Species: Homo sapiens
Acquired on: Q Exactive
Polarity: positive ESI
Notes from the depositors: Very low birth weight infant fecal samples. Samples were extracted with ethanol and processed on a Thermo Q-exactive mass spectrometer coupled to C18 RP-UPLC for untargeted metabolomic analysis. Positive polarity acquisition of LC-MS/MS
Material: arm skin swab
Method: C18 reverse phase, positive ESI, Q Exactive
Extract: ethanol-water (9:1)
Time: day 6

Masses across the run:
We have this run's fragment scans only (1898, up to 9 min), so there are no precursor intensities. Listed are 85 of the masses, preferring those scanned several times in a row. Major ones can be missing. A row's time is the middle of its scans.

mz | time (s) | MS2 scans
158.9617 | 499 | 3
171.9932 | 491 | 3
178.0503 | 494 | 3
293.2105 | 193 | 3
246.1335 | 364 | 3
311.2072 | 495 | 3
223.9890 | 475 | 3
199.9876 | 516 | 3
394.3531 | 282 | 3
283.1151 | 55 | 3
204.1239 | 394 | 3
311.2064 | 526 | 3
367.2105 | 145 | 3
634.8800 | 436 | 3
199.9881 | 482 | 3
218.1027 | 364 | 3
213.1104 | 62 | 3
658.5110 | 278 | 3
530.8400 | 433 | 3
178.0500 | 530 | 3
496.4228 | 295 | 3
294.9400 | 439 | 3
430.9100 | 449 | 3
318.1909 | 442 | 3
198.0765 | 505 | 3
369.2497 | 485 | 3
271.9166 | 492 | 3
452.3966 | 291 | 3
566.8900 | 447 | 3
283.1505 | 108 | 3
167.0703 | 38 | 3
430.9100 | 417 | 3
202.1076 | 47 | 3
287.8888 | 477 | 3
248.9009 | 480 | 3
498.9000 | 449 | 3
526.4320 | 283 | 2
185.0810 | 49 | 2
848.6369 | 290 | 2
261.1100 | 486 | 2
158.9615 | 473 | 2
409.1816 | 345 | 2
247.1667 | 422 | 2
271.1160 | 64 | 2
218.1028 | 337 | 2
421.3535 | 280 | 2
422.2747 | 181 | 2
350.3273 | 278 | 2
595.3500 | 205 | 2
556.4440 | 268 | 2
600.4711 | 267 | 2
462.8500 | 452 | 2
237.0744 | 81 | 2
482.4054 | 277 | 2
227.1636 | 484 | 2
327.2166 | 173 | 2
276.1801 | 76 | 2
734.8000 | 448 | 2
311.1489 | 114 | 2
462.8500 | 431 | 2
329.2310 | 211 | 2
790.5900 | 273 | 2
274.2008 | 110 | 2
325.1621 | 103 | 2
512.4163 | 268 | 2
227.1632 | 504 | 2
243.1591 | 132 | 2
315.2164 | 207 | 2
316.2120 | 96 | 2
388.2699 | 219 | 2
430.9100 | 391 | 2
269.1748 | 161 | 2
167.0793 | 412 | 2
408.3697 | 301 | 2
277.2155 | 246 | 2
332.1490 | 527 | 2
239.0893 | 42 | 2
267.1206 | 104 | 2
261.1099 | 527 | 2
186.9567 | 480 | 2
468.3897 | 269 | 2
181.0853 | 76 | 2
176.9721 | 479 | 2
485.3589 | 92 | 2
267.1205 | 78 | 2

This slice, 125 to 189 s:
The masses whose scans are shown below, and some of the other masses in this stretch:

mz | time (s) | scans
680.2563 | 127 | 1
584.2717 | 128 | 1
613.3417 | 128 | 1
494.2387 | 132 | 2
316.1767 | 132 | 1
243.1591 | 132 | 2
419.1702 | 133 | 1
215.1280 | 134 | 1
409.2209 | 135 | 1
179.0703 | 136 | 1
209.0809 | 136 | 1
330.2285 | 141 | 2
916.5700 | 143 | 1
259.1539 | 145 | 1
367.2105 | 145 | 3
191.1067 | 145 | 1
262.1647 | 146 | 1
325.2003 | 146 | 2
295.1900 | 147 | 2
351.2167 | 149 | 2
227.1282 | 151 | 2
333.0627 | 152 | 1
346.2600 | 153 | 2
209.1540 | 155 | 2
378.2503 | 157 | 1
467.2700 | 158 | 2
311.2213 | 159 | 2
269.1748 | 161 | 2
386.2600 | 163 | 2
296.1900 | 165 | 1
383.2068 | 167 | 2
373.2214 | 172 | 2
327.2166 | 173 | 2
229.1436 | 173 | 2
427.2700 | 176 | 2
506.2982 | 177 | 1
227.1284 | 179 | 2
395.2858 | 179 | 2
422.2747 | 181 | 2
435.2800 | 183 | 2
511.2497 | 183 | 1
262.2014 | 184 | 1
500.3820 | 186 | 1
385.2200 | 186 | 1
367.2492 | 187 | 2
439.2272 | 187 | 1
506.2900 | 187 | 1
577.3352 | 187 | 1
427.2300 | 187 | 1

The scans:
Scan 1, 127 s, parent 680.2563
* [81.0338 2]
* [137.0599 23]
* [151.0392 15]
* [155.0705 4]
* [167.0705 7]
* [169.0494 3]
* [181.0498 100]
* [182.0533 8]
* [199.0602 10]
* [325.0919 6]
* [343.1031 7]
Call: Likely formula C32H38O15 ([M+NH4]+, ion C32H42NO15+).
Fragment ions:
  137.0599 = C8H9O2+
  151.0392 = C8H7O3+
  155.0705 = C8H11O3+
  167.0705 = C9H11O3+
  181.0498 = C9H9O4+
  199.0602 = C9H11O5+
  325.0919 = C15H17O8+
  343.1031 = C15H19O9+

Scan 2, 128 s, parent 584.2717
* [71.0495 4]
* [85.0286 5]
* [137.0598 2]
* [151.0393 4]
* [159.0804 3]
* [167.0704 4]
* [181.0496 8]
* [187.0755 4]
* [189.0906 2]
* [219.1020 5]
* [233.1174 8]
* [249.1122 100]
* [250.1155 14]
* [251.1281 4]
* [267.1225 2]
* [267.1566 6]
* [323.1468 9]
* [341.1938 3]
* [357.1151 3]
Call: Likely formula C28H38O12 ([M+NH4]+, ion C28H42NO12+).
Fragment ions:
  71.0495 = C4H7O+
  85.0286 = C4H5O2+
  151.0393 = C8H7O3+
  181.0496 = C9H9O4+
  219.1020 = C13H15O3+
  233.1174 = C14H17O3+
  249.1122 = C14H17O4+
Chance of each structure for C28H38O12 [M+NH4]+:
  COc1cc(C2c3c(cc(OC)c(O)c3OC)CC(OC)C2COC2OC(C)C(O)C(O)C2O)cc(OC)c1O (in silico) (15%)
  COc1cc(C2c3c(cc(OC)c(O)c3OC)CC(CO)C2COC2OC(C)C(O)C(O)C2O)cc(OC)c1O (12%)
  COc1cc(C2c3cc(OC)c(O)c(OC)c3CC(CO)C2COC2OC(C)C(O)C(O)C2O)cc(OC)c1O (5%)
  COc1cc(C2c3c(cc(OC)c(O)c3OC)CC(COC3OC(C)C(O)C(O)C3O)C2CO)cc(OC)c1O (3%)
  other (65%)

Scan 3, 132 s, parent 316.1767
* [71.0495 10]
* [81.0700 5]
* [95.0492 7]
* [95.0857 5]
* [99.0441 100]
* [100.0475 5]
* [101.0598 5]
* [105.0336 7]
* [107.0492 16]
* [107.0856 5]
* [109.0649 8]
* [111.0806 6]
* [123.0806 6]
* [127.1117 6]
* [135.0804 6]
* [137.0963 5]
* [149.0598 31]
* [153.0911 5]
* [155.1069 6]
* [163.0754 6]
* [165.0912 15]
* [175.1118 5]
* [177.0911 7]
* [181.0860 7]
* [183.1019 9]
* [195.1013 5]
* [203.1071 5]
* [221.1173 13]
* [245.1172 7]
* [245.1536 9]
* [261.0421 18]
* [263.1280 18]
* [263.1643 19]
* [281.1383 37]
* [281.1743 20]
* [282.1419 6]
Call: Likely formula C15H22O6 ([M+NH4]+, ion C15H26NO6+).
Fragment ions:
  71.0495 = C4H7O+
  81.0700 = C6H9+
  95.0492 = C6H7O+
  95.0857 = C7H11+
  99.0441 = C5H7O2+
  101.0598 = C5H9O2+
  105.0336 = C7H5O+
  107.0492 = C7H7O+
  107.0856 = C8H11+
  109.0649 = C7H9O+
  111.0806 = C7H11O+
  123.0806 = C8H11O+ (loss of C7H15NO5)
  127.1117 = C8H15O+ (loss of C7H11NO5)
  135.0804 = C9H11O+ (loss of C6H15NO5)
  137.0963 = C9H13O+ (loss of C6H13NO5)
  149.0598 = C9H9O2+
  153.0911 = C9H13O2+ (loss of C6H13NO4)
  155.1069 = C9H15O2+ (loss of C6H11NO4)
  163.0754 = C10H11O2+
  165.0912 = C10H13O2+ (loss of C5H13NO4)
  175.1118 = C12H15O+
  181.0860 = C10H13O3+ (loss of C5H13NO3)
  183.1019 = C10H15O3+ (loss of C5H11NO3)
  195.1013 = C11H15O3+ (loss of C4H11NO3)
  203.1071 = C13H15O2+
  221.1173 = C13H17O3+
  245.1172 = C15H17O3+
  263.1280 = C15H19O4+ (loss of 2 H2O + NH3)
  281.1383 = C15H21O5+ (loss of H2O + NH3)

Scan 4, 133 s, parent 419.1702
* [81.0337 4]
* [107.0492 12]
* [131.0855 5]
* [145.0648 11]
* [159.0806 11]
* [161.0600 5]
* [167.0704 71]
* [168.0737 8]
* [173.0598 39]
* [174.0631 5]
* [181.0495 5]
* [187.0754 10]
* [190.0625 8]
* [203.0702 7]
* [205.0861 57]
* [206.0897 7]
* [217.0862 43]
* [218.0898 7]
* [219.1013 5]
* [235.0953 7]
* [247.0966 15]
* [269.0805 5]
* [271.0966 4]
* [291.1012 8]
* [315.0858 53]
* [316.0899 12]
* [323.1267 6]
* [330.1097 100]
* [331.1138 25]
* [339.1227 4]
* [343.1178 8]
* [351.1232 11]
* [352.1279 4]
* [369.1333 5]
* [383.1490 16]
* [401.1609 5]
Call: C22H26O8, [M+H]+: syringaresinol or an isomer (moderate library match). COc1cc(C2OCC3C(c4cc(OC)c(O)c(OC)c4)OCC23)cc(OC)c1O.
Fragment ions:
  81.0337 = C5H5O+
  107.0492 = C7H7O+
  145.0648 = C10H9O+
  167.0704 = C9H11O3+
  173.0598 = C11H9O2+
  181.0495 = C9H9O4+
  187.0754 = C12H11O2+
  203.0702 = C12H11O3+
  205.0861 = C12H13O3+
  217.0862 = C13H13O3+
  219.1013 = C13H15O3+
  235.0953 = C13H15O4+ (loss of C9H12O4)
  247.0966 = C14H15O4+ (loss of C8H12O4)
  291.1012 = C19H15O3+
  315.0858 = C17H15O6+ (loss of C5H12O2)
  330.1097 = C18H18O6+•
  339.1227 = C20H19O5+
  343.1178 = C19H19O6+ (loss of C3H8O2)
  351.1232 = C21H19O5+

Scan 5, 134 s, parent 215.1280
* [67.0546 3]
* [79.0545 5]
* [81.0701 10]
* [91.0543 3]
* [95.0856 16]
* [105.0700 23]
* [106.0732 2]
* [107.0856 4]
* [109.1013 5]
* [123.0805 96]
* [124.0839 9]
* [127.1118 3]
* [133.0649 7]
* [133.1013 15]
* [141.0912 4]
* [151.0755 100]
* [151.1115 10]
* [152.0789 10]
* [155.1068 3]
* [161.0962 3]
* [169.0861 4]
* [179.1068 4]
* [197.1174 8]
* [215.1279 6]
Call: The ion is C11H19O4+.
Fragment ions:
  79.0545 = C6H7+ (loss of C5H12O4)
  81.0701 = C6H9+ (loss of C5H10O4)
  95.0856 = C7H11+ (loss of C4H8O4)
  105.0700 = C8H9+
  109.1013 = C8H13+ (loss of C3H6O4)
  123.0805 = C8H11O+ (loss of C3H8O3)
  133.0649 = C9H9O+
  133.1013 = C10H13+
  151.0755 = C9H11O2+
  151.1115 = C10H15O+ (loss of CH2O2 + H2O)
  197.1174 = C11H17O3+ (loss of H2O)
  215.1279 = precursor

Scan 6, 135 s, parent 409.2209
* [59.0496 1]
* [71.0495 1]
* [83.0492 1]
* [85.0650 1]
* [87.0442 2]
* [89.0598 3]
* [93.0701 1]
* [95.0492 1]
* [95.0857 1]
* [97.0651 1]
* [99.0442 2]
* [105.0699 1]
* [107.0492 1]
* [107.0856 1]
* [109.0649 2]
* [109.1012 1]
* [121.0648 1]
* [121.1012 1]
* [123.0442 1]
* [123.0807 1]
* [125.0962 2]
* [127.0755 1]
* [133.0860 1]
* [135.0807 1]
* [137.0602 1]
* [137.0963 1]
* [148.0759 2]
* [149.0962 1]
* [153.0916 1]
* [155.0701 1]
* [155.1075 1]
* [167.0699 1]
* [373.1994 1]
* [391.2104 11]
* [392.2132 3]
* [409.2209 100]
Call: Likely formula C20H34O7 ([M+Na]+, ion C20H34NaO7+).
Fragment ions:
  59.0496 = C3H7O+
  71.0495 = C4H7O+
  83.0492 = C5H7O+
  85.0650 = C5H9O+
  87.0442 = C4H7O2+
  89.0598 = C4H9O2+
  93.0701 = C7H9+
  95.0492 = C6H7O+
  95.0857 = C7H11+
  97.0651 = C6H9O+
  99.0442 = C5H7O2+
  105.0699 = C8H9+
  107.0492 = C7H7O+
  107.0856 = C8H11+
  109.0649 = C7H9O+
  109.1012 = C8H13+
  121.0648 = C8H9O+
  121.1012 = C9H13+
  123.0442 = C7H7O2+
  123.0807 = C8H11O+
  125.0962 = C8H13O+
  127.0755 = C7H11O2+
  133.0860 = C6H13O3+
  135.0807 = C9H11O+
  137.0602 = C8H9O2+
  137.0963 = C9H13O+
  149.0962 = C10H13O+
  153.0916 = C9H13O2+
  155.0701 = C8H11O3+
  155.1075 = C9H15O2+
  167.0699 = C9H11O3+
  391.2104 = C20H32NaO6+ (loss of H2O)
  409.2209 = precursor

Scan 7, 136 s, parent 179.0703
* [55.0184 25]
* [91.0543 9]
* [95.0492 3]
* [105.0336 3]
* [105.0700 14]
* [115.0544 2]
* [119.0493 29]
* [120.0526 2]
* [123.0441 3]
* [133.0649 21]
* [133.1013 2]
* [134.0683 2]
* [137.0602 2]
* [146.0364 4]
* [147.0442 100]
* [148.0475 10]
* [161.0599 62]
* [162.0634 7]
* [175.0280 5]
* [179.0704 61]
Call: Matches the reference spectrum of Coniferyl aldehyde. Formula C10H10O3, ion [M+H]+, structure COc1cc(C=CC=O)ccc1O.
Fragment ions:
  55.0184 = C3H3O+ (loss of C7H8O2)
  91.0543 = C7H7+ benzyl/tropylium
  95.0492 = C6H7O+ (loss of C4H4O2)
  105.0700 = C8H9+ (loss of C2H2O3)
  115.0544 = C9H7+ (loss of CH2O2 + H2O)
  119.0493 = C8H7O+ (loss of C2H4O2)
  123.0441 = C7H7O2+ (loss of C3H4O)
  133.0649 = C9H9O+ (loss of CH2O2)
  137.0602 = C8H9O2+ (loss of C2H2O)
  147.0442 = C9H7O2+ coumaroyl acylium
  161.0599 = C10H9O2+ (loss of H2O)
  179.0704 = precursor

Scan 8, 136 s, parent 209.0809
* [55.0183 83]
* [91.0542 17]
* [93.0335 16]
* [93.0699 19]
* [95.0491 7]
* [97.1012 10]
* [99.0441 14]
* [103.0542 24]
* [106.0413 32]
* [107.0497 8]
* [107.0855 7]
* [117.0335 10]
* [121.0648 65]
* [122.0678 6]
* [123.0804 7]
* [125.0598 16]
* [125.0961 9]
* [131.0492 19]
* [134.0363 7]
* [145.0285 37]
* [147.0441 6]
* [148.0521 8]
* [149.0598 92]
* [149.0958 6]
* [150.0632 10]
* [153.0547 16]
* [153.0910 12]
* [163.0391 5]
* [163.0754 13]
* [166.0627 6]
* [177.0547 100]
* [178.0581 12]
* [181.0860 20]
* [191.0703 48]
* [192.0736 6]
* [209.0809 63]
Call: Tentative: Sinapaldehyde (C11H12O4, [M+H]+), COc1cc(C=CC=O)cc(OC)c1O, or a close isomer.
Fragment ions:
  55.0183 = C3H3O+ (loss of C8H10O3)
  91.0542 = C7H7+ (loss of C4H6O4)
  93.0699 = C7H9+ (loss of C4H4O4)
  103.0542 = C8H7+ (loss of C3H6O4)
  107.0497 = C7H7O+ (loss of C4H6O3)
  117.0335 = C8H5O+ (loss of C3H8O3)
  121.0648 = C8H9O+ (loss of C3H4O3)
  131.0492 = C9H7O+ (loss of C2H6O3)
  145.0285 = C9H5O2+
  147.0441 = C9H7O2+ (loss of C2H6O2)
  149.0598 = C9H9O2+ (loss of C2H4O2)
  153.0547 = C8H9O3+ (loss of C3H4O)
  177.0547 = C10H9O3+ (loss of CH4O)
  191.0703 = C11H11O3+ (loss of H2O)
  209.0809 = precursor

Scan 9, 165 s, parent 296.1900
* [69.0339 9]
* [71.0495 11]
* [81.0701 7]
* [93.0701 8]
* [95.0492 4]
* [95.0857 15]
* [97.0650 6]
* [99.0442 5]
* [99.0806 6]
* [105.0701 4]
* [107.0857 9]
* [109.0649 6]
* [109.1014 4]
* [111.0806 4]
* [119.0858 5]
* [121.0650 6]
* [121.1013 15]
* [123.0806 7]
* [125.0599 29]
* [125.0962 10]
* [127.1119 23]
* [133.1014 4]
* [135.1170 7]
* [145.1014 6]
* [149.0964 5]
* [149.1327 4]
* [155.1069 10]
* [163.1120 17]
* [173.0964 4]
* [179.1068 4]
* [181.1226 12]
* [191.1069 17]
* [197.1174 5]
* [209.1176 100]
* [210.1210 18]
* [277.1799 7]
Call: By mass alone: 145.1014 C11H13+, 135.1170 C10H15+, 121.1013 C9H13+, 107.0857 C8H11+, 95.0857 C7H11+, 93.0701 C7H9+, 81.0701 C6H9+.

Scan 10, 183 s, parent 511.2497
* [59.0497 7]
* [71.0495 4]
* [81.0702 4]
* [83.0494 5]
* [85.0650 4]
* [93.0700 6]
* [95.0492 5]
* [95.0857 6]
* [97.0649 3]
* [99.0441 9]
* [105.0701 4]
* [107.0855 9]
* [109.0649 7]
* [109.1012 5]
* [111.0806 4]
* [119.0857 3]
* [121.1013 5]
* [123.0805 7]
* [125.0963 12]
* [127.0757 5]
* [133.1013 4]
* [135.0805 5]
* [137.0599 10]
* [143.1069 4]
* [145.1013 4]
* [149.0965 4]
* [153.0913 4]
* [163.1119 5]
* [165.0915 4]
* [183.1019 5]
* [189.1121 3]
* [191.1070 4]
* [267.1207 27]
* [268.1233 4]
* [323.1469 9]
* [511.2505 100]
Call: Best ion formula, uncertain: C24H40NaO10+.
Fragment ions:
  59.0497 = C3H7O+
  71.0495 = C4H7O+
  81.0702 = C6H9+
  83.0494 = C5H7O+
  85.0650 = C5H9O+
  93.0700 = C7H9+
  95.0492 = C6H7O+
  95.0857 = C7H11+
  97.0649 = C6H9O+
  99.0441 = C5H7O2+
  105.0701 = C8H9+
  107.0855 = C8H11+
  109.0649 = C7H9O+
  109.1012 = C8H13+
  111.0806 = C7H11O+
  119.0857 = C9H11+
  121.1013 = C9H13+
  123.0805 = C8H11O+
  125.0963 = C8H13O+
  127.0757 = C7H11O2+
  133.1013 = C10H13+
  135.0805 = C9H11O+
  137.0599 = C8H9O2+
  143.1069 = C8H15O2+
  145.1013 = C11H13+
  149.0965 = C10H13O+
  153.0913 = C9H13O2+
  163.1119 = C11H15O+
  165.0915 = C10H13O2+
  183.1019 = C10H15O3+
  189.1121 = C9H17O4+
  191.1070 = C12H15O2+
  267.1207 = C12H20NaO5+
  323.1469 = C15H24NaO6+ (loss of C9H16O4)
  511.2505 = precursor

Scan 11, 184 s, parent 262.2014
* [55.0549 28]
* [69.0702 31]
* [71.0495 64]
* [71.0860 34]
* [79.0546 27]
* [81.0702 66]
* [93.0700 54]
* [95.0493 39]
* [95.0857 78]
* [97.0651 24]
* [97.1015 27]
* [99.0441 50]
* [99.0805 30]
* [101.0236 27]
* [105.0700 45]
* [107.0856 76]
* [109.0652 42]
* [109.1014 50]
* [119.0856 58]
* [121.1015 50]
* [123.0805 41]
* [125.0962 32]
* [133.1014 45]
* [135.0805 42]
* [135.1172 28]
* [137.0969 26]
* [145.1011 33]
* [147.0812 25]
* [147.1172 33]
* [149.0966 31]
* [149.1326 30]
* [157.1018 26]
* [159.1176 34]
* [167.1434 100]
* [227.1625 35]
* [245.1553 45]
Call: Best ion formula, uncertain: C13H28NO4+. Another ion of the same compound would help confirm this.
Fragment ions:
  55.0549 = C4H7+
  69.0702 = C5H9+ (loss of C8H19NO4)
  71.0495 = C4H7O+ (loss of C9H21NO3)
  71.0860 = C5H11+ (loss of C8H17NO4)
  79.0546 = C6H7+
  81.0702 = C6H9+
  93.0700 = C7H9+
  95.0493 = C6H7O+
  95.0857 = C7H11+
  97.0651 = C6H9O+
  97.1015 = C7H13+ (loss of C6H15NO4)
  99.0441 = C5H7O2+
  99.0805 = C6H11O+ (loss of C7H17NO3)
  101.0236 = C4H5O3+
  105.0700 = C8H9+
  107.0856 = C8H11+
  109.0652 = C7H9O+
  109.1014 = C8H13+
  119.0856 = C9H11+
  121.1015 = C9H13+
  123.0805 = C8H11O+
  125.0962 = C8H13O+
  133.1014 = C10H13+
  135.0805 = C9H11O+
  135.1172 = C10H15+
  137.0969 = C9H13O+
  145.1011 = C11H13+
  147.1172 = C11H15+
  149.0966 = C10H13O+
  149.1326 = C11H17+
  159.1176 = C12H15+
  167.1434 = C11H19O+

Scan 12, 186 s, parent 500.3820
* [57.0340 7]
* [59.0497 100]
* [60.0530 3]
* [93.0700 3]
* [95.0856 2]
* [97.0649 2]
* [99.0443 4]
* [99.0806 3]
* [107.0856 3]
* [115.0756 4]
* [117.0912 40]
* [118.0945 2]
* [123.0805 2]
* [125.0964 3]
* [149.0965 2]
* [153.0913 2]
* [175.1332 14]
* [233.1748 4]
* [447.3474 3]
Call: [M+NH4]+ of C24H50O9; best candidate, uncertain: PPG (8), CC(O)COC(C)COC(C)COC(C)COC(C)COC(C)COC(C)COC(C)CO.
Fragment ions:
  57.0340 = C3H5O+
  59.0497 = C3H7O+
  99.0443 = C5H7O2+
  117.0912 = C6H13O2+
  175.1332 = C9H19O3+
  233.1748 = C12H25O4+
Chance of each structure for C24H50O9 [M+NH4]+:
  PPG (8), CC(O)COC(C)COC(C)COC(C)COC(C)COC(C)COC(C)COC(C)CO (59%)
  CC(O)COC(C)COC(C)COC(C)COCC(C)OCC(C)OCC(C)OCC(C)O (8%)
  other (33%)

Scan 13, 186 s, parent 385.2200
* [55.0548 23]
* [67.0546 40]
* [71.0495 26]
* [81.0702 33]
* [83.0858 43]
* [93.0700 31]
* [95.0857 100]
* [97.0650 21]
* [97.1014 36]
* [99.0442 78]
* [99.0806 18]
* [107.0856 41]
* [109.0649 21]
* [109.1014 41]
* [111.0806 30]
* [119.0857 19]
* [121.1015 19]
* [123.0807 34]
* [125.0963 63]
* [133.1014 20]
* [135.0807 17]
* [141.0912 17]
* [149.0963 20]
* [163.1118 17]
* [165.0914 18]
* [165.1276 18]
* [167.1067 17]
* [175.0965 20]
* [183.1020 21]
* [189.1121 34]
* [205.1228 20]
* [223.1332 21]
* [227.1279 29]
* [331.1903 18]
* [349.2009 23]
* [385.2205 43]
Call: Best ion formula, uncertain: C20H33O7+. Another ion of the same compound would help confirm this.
Fragment ions:
  55.0548 = C4H7+
  67.0546 = C5H7+
  71.0495 = C4H7O+
  81.0702 = C6H9+
  83.0858 = C6H11+
  93.0700 = C7H9+
  95.0857 = C7H11+
  97.0650 = C6H9O+
  97.1014 = C7H13+
  99.0442 = C5H7O2+
  99.0806 = C6H11O+
  107.0856 = C8H11+
  109.0649 = C7H9O+
  109.1014 = C8H13+
  111.0806 = C7H11O+
  119.0857 = C9H11+
  121.1015 = C9H13+
  123.0807 = C8H11O+
  125.0963 = C8H13O+
  133.1014 = C10H13+
  135.0807 = C9H11O+
  141.0912 = C8H13O2+
  149.0963 = C10H13O+
  163.1118 = C11H15O+
  165.0914 = C10H13O2+
  165.1276 = C11H17O+
  167.1067 = C10H15O2+
  175.0965 = C8H15O4+
  183.1020 = C10H15O3+
  189.1121 = C9H17O4+ (loss of C11H16O3)
  205.1228 = C13H17O2+ (loss of C7H16O5)
  223.1332 = C13H19O3+ (loss of C7H14O4)
  227.1279 = C12H19O4+ (loss of C8H14O3)
  331.1903 = C20H27O4+ (loss of 3 H2O)
  349.2009 = C20H29O5+ (loss of 2 H2O)
  385.2205 = precursor

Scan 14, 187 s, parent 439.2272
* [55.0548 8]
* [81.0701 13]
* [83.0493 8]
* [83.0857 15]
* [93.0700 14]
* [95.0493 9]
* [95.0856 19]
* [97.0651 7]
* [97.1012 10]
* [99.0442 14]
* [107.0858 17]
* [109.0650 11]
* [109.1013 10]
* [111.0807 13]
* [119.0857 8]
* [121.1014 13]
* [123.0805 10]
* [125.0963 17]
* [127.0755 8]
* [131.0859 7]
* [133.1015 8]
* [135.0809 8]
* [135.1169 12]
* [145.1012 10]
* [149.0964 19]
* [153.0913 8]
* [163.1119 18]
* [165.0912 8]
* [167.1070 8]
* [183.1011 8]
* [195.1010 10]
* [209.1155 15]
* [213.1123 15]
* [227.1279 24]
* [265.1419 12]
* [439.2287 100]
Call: By mass alone: 145.1012 C11H13+, 135.1169 C10H15+, 133.1015 C10H13+, 131.0859 C10H11+, 121.1014 C9H13+, 119.0857 C9H11+, 109.1013 C8H13+, 107.0858 C8H11+, 97.1012 C7H13+, 95.0856 C7H11+, 93.0700 C7H9+, 83.0857 C6H11+, 81.0701 C6H9+, 55.0548 C4H7+.

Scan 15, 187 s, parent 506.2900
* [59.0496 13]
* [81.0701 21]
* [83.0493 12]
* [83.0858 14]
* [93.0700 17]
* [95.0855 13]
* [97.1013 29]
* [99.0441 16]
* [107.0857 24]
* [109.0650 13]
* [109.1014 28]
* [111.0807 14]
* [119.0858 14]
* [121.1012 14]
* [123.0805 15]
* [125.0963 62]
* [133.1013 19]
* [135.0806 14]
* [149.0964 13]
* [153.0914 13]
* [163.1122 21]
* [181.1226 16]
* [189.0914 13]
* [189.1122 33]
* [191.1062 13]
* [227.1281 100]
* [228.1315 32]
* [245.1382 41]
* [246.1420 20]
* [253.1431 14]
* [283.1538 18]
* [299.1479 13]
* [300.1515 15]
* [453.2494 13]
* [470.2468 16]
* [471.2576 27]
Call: By mass alone: 133.1013 C10H13+, 121.1012 C9H13+, 119.0858 C9H11+, 109.1014 C8H13+, 107.0857 C8H11+, 97.1013 C7H13+, 95.0855 C7H11+, 93.0700 C7H9+, 83.0858 C6H11+, 81.0701 C6H9+, 59.0496 C3H7O+.

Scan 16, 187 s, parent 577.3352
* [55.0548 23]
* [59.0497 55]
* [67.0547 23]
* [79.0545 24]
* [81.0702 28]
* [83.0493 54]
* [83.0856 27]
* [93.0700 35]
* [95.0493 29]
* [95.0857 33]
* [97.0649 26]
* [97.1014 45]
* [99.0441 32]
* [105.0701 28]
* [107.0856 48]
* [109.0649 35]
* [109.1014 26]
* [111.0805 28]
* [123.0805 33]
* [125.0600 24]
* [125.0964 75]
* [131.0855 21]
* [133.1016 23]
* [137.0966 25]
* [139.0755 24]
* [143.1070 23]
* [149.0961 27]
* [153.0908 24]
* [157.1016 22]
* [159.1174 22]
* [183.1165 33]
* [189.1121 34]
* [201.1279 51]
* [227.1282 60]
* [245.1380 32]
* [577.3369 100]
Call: The ion is C32H49O9+. This scan alone may not settle the call.
Fragment ions:
  55.0548 = C4H7+
  59.0497 = C3H7O+
  67.0547 = C5H7+
  79.0545 = C6H7+
  81.0702 = C6H9+
  83.0493 = C5H7O+
  83.0856 = C6H11+
  93.0700 = C7H9+
  95.0493 = C6H7O+
  95.0857 = C7H11+
  97.0649 = C6H9O+
  97.1014 = C7H13+
  99.0441 = C5H7O2+
  105.0701 = C8H9+
  107.0856 = C8H11+
  109.0649 = C7H9O+
  109.1014 = C8H13+
  111.0805 = C7H11O+
  123.0805 = C8H11O+
  125.0600 = C7H9O2+
  125.0964 = C8H13O+
  131.0855 = C10H11+
  133.1016 = C10H13+
  137.0966 = C9H13O+
  139.0755 = C8H11O2+
  143.1070 = C8H15O2+
  149.0961 = C10H13O+
  153.0908 = C9H13O2+
  157.1016 = C12H13+
  159.1174 = C12H15+
  183.1165 = C14H15+
  189.1121 = C9H17O4+
  201.1279 = C14H17O+
  227.1282 = C12H19O4+
  245.1380 = C12H21O5+
  577.3369 = precursor

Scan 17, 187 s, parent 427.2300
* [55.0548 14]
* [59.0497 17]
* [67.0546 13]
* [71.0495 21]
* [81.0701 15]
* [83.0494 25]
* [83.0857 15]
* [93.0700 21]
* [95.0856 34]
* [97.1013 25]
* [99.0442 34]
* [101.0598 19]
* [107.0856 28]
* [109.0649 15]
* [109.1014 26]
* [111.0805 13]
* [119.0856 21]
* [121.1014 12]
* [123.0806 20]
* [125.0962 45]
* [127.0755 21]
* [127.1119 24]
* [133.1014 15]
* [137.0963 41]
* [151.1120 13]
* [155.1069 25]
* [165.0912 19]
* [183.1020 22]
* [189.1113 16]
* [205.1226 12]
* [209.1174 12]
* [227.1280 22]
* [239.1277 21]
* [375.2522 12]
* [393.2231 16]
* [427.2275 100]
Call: Likely formula C20H36O8 ([M+Na]+, ion C20H36NaO8+). Another ion of the same compound would help confirm this.
Fragment ions:
  55.0548 = C4H7+
  59.0497 = C3H7O+
  67.0546 = C5H7+
  71.0495 = C4H7O+
  81.0701 = C6H9+
  83.0494 = C5H7O+
  83.0857 = C6H11+
  93.0700 = C7H9+
  95.0856 = C7H11+
  97.1013 = C7H13+
  99.0442 = C5H7O2+
  101.0598 = C5H9O2+
  107.0856 = C8H11+
  109.0649 = C7H9O+
  109.1014 = C8H13+
  111.0805 = C7H11O+
  119.0856 = C9H11+
  121.1014 = C9H13+
  123.0806 = C8H11O+
  125.0962 = C8H13O+
  127.0755 = C7H11O2+
  127.1119 = C8H15O+
  133.1014 = C10H13+
  137.0963 = C9H13O+
  151.1120 = C10H15O+
  155.1069 = C9H15O2+
  165.0912 = C10H13O2+
  183.1020 = C10H15O3+
  189.1113 = C9H17O4+
  205.1226 = C13H17O2+
  209.1174 = C12H17O3+
  227.1280 = C12H19O4+
  239.1277 = C13H19O4+
  427.2275 = precursor

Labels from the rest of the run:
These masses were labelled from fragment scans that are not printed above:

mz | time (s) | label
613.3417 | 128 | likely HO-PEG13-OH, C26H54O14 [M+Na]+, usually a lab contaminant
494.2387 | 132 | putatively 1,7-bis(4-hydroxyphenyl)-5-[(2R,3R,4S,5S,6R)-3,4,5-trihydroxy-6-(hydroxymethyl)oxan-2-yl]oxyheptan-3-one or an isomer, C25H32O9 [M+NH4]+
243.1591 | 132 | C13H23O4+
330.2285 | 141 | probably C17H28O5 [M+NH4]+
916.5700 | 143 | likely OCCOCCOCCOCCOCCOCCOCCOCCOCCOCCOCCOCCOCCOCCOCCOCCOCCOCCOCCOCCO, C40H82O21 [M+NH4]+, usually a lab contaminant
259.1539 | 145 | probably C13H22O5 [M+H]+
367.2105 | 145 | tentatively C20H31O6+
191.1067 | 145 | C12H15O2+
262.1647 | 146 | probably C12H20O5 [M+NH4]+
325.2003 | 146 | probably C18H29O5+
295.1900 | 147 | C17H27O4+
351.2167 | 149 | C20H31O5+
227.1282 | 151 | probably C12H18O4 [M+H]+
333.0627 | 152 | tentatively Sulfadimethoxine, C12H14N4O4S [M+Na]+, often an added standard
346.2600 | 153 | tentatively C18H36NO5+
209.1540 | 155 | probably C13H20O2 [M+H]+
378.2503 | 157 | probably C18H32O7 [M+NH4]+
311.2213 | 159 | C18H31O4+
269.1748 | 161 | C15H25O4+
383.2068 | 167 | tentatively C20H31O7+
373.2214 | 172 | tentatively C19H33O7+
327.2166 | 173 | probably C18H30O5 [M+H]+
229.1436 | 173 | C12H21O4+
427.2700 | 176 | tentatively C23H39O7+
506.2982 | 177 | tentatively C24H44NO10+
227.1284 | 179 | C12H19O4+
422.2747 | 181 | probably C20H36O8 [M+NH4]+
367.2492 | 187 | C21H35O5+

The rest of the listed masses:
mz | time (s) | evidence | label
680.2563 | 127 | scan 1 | probably C32H38O15 [M+NH4]+
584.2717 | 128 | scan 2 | probably C28H38O12 [M+NH4]+
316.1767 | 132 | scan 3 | probably C15H22O6 [M+NH4]+
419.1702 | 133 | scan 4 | tentatively syringaresinol or an isomer, C22H26O8 [M+H]+
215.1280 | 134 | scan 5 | C11H19O4+
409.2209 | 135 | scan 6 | probably C20H34O7 [M+Na]+
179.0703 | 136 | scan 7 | putatively Coniferyl aldehyde, C10H10O3 [M+H]+
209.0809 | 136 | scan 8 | tentatively Sinapaldehyde or an isomer, C11H12O4 [M+H]+
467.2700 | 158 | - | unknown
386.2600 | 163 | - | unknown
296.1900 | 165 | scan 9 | unknown
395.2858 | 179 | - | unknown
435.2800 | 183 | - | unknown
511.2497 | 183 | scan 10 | tentatively C24H40NaO10+
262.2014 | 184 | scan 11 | tentatively C13H28NO4+
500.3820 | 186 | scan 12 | tentatively PPG (8), C24H50O9 [M+NH4]+, usually a lab contaminant
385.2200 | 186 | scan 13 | tentatively C20H33O7+
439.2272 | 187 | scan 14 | unknown
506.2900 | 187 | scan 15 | unknown
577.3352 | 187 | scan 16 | probably C32H49O9+
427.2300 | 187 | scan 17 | probably C20H36O8 [M+Na]+